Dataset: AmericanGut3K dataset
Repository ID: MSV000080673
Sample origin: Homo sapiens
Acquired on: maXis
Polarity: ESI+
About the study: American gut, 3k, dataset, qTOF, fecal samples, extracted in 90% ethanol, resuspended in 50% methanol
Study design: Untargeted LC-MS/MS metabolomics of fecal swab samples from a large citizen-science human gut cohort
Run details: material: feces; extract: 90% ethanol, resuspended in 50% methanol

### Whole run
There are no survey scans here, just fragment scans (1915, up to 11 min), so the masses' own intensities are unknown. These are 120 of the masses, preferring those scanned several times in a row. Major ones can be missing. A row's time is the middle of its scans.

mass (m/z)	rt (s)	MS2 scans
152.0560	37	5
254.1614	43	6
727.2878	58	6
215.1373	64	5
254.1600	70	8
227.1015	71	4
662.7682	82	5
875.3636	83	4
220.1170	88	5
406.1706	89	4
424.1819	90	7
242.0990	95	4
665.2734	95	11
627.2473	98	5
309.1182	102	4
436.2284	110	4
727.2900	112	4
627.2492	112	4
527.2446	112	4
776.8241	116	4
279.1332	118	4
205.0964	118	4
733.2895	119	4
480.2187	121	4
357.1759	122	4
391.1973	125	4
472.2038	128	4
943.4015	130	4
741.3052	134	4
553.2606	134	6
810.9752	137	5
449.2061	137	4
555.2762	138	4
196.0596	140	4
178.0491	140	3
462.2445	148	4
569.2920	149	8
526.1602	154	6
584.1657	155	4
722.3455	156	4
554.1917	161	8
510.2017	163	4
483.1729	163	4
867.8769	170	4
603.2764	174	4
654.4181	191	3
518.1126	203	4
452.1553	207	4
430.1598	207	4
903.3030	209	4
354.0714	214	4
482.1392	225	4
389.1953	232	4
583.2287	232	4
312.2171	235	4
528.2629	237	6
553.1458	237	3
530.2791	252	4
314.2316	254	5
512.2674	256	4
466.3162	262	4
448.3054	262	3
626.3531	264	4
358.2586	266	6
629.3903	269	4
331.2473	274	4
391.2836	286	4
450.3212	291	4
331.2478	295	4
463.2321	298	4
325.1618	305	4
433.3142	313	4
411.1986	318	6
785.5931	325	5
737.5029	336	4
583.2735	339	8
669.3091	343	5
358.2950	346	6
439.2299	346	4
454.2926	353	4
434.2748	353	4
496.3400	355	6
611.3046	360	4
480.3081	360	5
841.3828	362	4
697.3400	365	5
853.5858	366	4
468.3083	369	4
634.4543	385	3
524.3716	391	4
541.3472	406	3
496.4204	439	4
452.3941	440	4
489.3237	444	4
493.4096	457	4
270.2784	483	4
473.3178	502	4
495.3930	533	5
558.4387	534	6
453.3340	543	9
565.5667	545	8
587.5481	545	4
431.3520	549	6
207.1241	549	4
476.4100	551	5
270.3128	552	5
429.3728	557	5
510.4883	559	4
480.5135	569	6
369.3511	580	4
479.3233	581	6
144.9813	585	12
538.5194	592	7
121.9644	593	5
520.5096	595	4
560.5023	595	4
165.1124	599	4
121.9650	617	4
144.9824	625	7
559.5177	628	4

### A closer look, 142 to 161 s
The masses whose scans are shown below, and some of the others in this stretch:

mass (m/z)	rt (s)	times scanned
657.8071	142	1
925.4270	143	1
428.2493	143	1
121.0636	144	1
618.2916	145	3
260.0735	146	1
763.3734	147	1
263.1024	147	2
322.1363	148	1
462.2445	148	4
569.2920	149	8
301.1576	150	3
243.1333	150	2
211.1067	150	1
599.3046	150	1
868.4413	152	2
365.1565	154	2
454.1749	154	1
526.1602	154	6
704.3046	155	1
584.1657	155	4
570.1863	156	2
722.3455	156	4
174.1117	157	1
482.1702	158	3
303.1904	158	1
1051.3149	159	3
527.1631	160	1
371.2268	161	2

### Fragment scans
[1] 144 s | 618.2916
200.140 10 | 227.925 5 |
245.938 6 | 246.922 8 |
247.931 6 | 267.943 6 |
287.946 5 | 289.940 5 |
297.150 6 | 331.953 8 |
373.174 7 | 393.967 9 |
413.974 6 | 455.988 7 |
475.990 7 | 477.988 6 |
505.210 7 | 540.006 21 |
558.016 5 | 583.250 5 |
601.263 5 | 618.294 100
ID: Losses from the precursor: NH3 to 601.263, H2O + NH3 to 583.250.

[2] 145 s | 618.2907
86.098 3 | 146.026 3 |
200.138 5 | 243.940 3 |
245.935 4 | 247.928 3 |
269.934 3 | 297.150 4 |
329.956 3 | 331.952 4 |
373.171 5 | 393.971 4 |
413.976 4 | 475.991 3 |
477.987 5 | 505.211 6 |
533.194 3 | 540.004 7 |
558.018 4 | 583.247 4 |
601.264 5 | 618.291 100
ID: Losses from the precursor: H2O + NH3 to 583.247.

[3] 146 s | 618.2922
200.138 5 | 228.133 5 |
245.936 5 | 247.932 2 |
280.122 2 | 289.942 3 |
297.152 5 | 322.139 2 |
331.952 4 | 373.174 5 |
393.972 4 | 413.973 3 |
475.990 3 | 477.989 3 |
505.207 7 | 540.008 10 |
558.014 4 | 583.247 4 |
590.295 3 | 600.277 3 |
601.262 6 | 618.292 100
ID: Losses from the precursor: NH3 to 601.262, H2O to 600.277, CO to 590.295.

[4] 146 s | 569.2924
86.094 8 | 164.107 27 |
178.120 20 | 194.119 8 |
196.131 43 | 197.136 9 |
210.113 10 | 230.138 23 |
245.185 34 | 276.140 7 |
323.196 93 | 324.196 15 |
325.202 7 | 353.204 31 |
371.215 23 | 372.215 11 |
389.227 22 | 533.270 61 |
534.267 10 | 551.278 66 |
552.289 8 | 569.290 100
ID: Losses from the precursor: H2O to 551.278, 2 H2O to 533.270, C6H12O6 to 389.227, C12H20O10 to 245.185.

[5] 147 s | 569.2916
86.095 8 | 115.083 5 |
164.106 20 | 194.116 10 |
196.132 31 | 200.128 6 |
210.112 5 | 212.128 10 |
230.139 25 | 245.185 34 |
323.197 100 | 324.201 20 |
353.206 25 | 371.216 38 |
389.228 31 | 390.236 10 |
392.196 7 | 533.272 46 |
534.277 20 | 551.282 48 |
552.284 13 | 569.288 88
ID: Losses from the precursor: C6H12O6 to 389.228, C12H20O10 to 245.185. Low-mass fragments fit 86.095 C5H12N+.

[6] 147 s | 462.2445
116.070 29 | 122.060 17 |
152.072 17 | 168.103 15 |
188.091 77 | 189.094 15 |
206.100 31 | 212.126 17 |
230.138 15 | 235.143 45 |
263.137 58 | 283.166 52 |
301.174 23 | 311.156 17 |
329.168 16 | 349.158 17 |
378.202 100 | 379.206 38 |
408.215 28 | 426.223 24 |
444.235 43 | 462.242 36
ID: Ion C20H36N3O9+, likely [M+H]+ of C20H35N3O9; structure open. (p = 0.83).
Possible structures for C20H35N3O9 [M+H]+ (probability): 0.11 CC(C)CC(NC(=O)C(C)NCC(=O)C(O)C(O)C(O)CO)C(=O)N1CCCC1C(=O)O (in silico) | 0.04 CCC(C)C(NC(=O)C(C)NCC(=O)C(O)C(O)C(O)CO)C(=O)N1CCCC1C(=O)O (in silico) | 0.85 none of these
Peak formulas, by exact mass: 116.070: C5H10NO2+ | 122.060: C7H8NO+ | 188.091: C8H14NO4+ | 206.100: C8H16NO5+ | 212.126: C11H18NO3+ | 230.138: C11H20NO4+ | 235.143: C13H19N2O2+ | 283.166: C19H23O2+ | 301.174: C14H25N2O5+ | 329.168: C15H25N2O6+ | 349.158: C14H25N2O8+ | 378.202: C19H28N3O5+ | 426.223: C20H32N3O7+ loss of 2 H2O | 462.242: C20H36N3O9+ precursor

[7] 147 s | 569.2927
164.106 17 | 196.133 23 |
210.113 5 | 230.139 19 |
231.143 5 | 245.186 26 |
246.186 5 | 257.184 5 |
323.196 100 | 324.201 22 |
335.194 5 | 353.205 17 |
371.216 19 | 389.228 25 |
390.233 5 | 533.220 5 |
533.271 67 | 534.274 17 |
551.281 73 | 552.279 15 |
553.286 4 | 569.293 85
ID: Losses from the precursor: H2O to 551.281, 2 H2O to 533.271, C6H12O6 to 389.228, C12H20O10 to 245.186. Ranked ion formulas (unconfirmed): C28H42N4NaO7+, score 0.11.

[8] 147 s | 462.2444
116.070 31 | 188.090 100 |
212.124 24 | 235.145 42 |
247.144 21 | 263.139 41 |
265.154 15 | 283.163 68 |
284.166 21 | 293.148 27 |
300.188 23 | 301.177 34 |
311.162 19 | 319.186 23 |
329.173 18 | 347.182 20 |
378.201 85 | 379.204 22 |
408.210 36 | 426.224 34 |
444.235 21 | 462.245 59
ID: Losses from the precursor: 3 H2O to 408.210, C6H10O5 to 300.188. Low-mass fragments fit 116.070 C5H10NO2+.

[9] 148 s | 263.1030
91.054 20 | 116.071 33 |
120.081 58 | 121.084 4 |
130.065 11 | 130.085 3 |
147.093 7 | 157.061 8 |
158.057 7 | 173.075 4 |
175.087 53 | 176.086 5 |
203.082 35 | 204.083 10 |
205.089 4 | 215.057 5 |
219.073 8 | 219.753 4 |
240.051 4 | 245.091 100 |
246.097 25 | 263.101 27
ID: Tentatively O=C(O)CC1NC(=O)C(Cc2ccccc2)NC1=O or a related isomer (C13H14N2O4, [M+H]+). (p = 0.64). Class: Carboxylic acids and derivatives.
Peak formulas, by exact mass: 91.054: C7H7+ | 116.071: C5H10NO2+ | 120.081: C8H10N+ | 130.065: C9H8N+ | 219.073: C11H11N2O3+ loss of C2H4O | 245.091: C13H13N2O3+ loss of H2O | 246.097: C13H14N2O3+• | 263.101: C13H15N2O4+ precursor

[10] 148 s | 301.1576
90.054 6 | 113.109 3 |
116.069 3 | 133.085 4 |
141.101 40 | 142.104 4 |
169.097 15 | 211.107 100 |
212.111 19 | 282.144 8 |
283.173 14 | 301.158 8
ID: Low-mass fragments fit 90.054 C3H8NO2+. Ranked ion formulas (unconfirmed): C14H25N2O3S+, score 0.19.

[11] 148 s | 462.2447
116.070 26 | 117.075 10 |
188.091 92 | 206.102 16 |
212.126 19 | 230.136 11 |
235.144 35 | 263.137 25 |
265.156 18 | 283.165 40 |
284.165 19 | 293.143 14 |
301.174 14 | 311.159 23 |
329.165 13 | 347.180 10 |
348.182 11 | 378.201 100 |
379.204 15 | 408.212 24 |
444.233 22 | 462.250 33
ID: Ion C20H36N3O9+, likely [M+H]+ of C20H35N3O9; structure open. (p = 0.84).
Possible structures for C20H35N3O9 [M+H]+ (probability): 0.11 CC(C)CC(NC(=O)C(C)NCC(=O)C(O)C(O)C(O)CO)C(=O)N1CCCC1C(=O)O (in silico) | 0.04 CCC(C)C(NC(=O)C(C)NCC(=O)C(O)C(O)C(O)CO)C(=O)N1CCCC1C(=O)O (in silico) | 0.85 none of these
Peak formulas, by exact mass: 116.070: C5H10NO2+ | 188.091: C8H14NO4+ | 206.102: C8H16NO5+ | 212.126: C11H18NO3+ | 230.136: C11H20NO4+ | 235.144: C13H19N2O2+ | 265.156: C19H21O+ | 301.174: C14H25N2O5+ | 311.159: C15H23N2O5+ | 347.180: C15H27N2O7+ | 378.201: C19H28N3O5+ | 408.212: C20H30N3O6+ loss of 3 H2O | 444.233: C20H34N3O8+ loss of H2O

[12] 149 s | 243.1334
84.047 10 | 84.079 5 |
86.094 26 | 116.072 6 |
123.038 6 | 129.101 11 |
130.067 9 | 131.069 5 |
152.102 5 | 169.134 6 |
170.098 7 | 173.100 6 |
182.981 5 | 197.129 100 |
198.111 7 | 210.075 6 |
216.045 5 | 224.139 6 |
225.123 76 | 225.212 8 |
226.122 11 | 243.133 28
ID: Ion C11H19N2O4+, likely [M+H]+ of C11H18N2O4; structure open.

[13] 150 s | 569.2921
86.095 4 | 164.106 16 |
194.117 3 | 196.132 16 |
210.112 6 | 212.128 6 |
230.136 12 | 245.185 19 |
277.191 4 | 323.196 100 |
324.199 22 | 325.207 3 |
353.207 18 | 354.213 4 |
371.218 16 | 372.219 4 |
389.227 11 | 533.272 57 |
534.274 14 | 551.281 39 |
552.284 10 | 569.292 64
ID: Losses from the precursor: C6H12O6 to 389.227, C12H20O10 to 245.185.

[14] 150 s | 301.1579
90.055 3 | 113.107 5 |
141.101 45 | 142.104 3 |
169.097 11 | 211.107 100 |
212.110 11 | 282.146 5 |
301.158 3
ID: Level 4: C14H25N2O3S+.
Peak formulas, by exact mass: 113.107: C6H13N2+ | 141.101: C7H13N2O+ | 169.097: C8H13N2O2+ | 211.107: C10H15N2O3+ loss of C4H10S | 301.158: C14H25N2O3S+ precursor

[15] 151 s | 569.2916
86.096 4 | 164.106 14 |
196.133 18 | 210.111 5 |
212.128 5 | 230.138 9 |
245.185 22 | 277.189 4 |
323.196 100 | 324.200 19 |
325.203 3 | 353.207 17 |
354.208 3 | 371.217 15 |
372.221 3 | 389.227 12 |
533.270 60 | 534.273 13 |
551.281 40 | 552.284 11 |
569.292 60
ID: Losses from the precursor: C6H12O6 to 389.227, C12H20O10 to 245.185. Low-mass fragments fit 164.106 C10H14NO+.

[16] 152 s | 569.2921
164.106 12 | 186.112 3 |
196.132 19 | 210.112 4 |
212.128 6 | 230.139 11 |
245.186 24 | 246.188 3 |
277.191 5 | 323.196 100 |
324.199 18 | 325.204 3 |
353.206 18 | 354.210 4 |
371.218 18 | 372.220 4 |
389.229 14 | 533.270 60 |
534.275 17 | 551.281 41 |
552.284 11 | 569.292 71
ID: Losses from the precursor: 2 H2O to 533.270, C6H12O6 to 389.229, C12H20O10 to 245.186.

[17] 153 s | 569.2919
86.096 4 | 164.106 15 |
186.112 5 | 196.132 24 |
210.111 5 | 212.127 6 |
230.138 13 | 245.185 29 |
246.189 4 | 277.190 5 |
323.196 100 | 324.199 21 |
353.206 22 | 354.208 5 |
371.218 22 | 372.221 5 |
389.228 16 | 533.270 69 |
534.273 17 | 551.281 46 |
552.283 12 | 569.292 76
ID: Losses from the precursor: 2 H2O to 533.270, C6H12O6 to 389.228, C12H20O10 to 245.185.

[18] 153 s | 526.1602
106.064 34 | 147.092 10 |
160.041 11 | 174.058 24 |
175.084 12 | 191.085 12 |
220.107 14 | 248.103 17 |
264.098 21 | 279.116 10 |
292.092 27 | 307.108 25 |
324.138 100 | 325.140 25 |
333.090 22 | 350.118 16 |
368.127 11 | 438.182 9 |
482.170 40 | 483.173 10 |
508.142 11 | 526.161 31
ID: Tentative composition C21H28N5O9S+. (p = 0.63).
Peak formulas, by exact mass: 106.064: C7H8N+ | 147.092: C9H11N2+ | 160.041: C6H10NO2S+ | 174.058: C7H12NO2S+ | 220.107: C11H14N3O2+ | 307.108: C15H19N2O3S+ | 438.182: C20H28N3O8+ loss of CN2OS | 482.170: C20H28N5O7S+ loss of CO2 | 508.142: C21H26N5O8S+ loss of H2O | 526.161: C21H28N5O9S+ precursor

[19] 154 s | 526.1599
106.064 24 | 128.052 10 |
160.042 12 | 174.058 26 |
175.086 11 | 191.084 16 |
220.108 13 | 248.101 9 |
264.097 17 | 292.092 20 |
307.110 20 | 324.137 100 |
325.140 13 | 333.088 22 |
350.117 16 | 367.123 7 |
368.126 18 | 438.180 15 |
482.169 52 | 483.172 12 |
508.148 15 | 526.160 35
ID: Tentative composition C21H28N5O9S+. (p = 0.63).
Peak formulas, by exact mass: 106.064: C7H8N+ | 128.052: C6H10NS+ | 160.042: C6H10NO2S+ | 174.058: C7H12NO2S+ | 175.086: C10H11N2O+ | 248.101: C12H14N3O3+ | 264.097: C12H14N3O4+ | 368.126: C16H22N3O5S+ | 482.169: C20H28N5O7S+ loss of CO2 | 508.148: C21H26N5O8S+ loss of H2O | 526.160: C21H28N5O9S+ precursor

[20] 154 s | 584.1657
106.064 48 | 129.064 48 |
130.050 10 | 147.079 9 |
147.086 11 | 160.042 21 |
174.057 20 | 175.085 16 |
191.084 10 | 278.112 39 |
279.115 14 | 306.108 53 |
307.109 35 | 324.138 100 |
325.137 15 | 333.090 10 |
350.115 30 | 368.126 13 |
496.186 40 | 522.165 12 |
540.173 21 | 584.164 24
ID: Best formula C21H23F2N9O9 as [M+H]+; not identified further.
Peak formulas, by exact mass: 106.064: C7H8N+ | 130.050: C5H8NO3+ | 147.086: C4H11N4O2+ | 496.186: C19H24F2N9O5+ loss of C2O4 | 540.173: C20H24F2N9O7+ loss of CO2 | 584.164: C21H24F2N9O9+ precursor

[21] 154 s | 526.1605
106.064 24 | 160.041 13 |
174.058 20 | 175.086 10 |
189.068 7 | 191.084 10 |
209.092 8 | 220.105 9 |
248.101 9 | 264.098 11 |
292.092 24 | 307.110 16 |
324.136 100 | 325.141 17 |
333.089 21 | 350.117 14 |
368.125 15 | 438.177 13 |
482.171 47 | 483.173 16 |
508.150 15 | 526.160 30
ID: Tentative composition C21H28N5O9S+. (p = 0.63).
Peak formulas, by exact mass: 106.064: C7H8N+ | 160.041: C6H10NO2S+ | 174.058: C7H12NO2S+ | 175.086: C10H11N2O+ | 209.092: C10H13N2O3+ | 220.105: C11H14N3O2+ | 248.101: C12H14N3O3+ | 368.125: C16H22N3O5S+ | 438.177: C19H28N5O5S+ loss of C2O4 | 508.150: C21H26N5O8S+ loss of H2O | 526.160: C21H28N5O9S+ precursor

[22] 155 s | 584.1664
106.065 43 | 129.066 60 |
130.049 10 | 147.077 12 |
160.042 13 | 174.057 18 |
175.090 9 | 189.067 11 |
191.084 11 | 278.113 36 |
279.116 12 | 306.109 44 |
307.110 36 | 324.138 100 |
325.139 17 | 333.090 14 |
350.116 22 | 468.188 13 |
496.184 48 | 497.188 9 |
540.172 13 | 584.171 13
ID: Losses from the precursor: CO2 to 540.172. Low-mass fragments fit 130.049 C5H8NO3+, 106.065 C7H8N+.

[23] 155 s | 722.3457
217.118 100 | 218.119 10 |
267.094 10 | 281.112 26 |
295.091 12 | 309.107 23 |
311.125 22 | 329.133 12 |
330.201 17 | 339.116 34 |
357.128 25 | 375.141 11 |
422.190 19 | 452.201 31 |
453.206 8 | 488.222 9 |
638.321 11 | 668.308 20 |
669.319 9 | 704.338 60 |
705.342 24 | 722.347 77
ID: Losses from the precursor: 3 H2O to 668.308. Ranked ion formulas (unconfirmed): C31H58NNaO14P+, score 0.08.

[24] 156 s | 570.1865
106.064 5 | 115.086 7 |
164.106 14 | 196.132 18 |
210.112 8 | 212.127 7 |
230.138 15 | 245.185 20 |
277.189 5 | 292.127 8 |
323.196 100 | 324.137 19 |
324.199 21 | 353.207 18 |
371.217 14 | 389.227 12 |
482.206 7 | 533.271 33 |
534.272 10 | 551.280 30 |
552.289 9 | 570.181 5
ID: Low-mass fragments fit 115.086 C5H11N2O+, 106.064 C7H8N+.

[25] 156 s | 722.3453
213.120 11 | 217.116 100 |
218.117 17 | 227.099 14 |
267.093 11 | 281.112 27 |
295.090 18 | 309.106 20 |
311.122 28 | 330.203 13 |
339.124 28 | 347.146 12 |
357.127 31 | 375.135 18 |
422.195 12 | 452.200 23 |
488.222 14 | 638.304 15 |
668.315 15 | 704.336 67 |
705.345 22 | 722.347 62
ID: Ranked ion formulas (unconfirmed): C33H53N3NaO13+, score 0.12.

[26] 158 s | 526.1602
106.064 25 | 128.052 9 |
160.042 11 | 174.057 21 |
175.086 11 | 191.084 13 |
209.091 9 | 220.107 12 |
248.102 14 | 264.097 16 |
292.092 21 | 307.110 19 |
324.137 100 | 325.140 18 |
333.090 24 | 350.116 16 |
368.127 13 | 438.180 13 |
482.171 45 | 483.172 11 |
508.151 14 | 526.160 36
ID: Tentative composition C21H28N5O9S+. (p = 0.63).
Peak formulas, by exact mass: 106.064: C7H8N+ | 128.052: C6H10NS+ | 160.042: C6H10NO2S+ | 174.057: C7H12NO2S+ | 175.086: C10H11N2O+ | 209.091: C10H13N2O3+ | 220.107: C11H14N3O2+ | 248.102: C12H14N3O3+ | 264.097: C12H14N3O4+ | 368.127: C16H22N3O5S+ | 438.180: C19H28N5O5S+ loss of C2O4 | 482.171: C20H28N5O7S+ loss of CO2 | 526.160: C21H28N5O9S+ precursor

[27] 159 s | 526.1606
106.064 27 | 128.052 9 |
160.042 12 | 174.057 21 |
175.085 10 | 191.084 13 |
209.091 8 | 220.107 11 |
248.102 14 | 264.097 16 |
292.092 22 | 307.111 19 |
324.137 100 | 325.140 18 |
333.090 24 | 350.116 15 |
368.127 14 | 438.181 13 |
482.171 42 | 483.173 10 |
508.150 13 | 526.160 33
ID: Tentative composition C21H28N5O9S+. (p = 0.63).
Peak formulas, by exact mass: 106.064: C7H8N+ | 128.052: C6H10NS+ | 160.042: C6H10NO2S+ | 174.057: C7H12NO2S+ | 175.085: C10H11N2O+ | 209.091: C10H13N2O3+ | 220.107: C11H14N3O2+ | 248.102: C12H14N3O3+ | 264.097: C12H14N3O4+ | 368.127: C16H22N3O5S+ | 526.160: C21H28N5O9S+ precursor

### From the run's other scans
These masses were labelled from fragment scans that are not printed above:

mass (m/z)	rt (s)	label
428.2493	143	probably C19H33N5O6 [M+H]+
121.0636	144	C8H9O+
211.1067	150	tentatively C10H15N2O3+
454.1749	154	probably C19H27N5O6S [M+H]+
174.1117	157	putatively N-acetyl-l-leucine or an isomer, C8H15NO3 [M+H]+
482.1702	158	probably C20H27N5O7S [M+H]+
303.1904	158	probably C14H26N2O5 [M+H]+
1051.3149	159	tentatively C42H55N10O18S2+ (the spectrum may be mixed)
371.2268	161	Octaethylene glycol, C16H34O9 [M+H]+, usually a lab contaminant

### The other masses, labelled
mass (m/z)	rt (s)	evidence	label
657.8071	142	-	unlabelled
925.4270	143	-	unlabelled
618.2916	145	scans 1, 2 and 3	unlabelled
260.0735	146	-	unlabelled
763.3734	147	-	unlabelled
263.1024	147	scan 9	tentatively O=C(O)CC1NC(=O)C(Cc2ccccc2)NC1=O or an isomer, C13H14N2O4 [M+H]+
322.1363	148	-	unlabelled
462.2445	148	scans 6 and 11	probably C20H35N3O9 [M+H]+
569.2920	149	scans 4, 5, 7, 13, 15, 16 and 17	unlabelled
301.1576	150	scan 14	C14H25N2O3S+
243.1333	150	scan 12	probably C11H18N2O4 [M+H]+
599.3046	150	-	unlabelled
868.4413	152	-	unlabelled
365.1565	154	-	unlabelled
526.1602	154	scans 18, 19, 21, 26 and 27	tentatively C21H28N5O9S+
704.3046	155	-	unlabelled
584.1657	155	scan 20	probably C21H23F2N9O9 [M+H]+
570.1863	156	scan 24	unlabelled
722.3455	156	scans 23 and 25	unlabelled
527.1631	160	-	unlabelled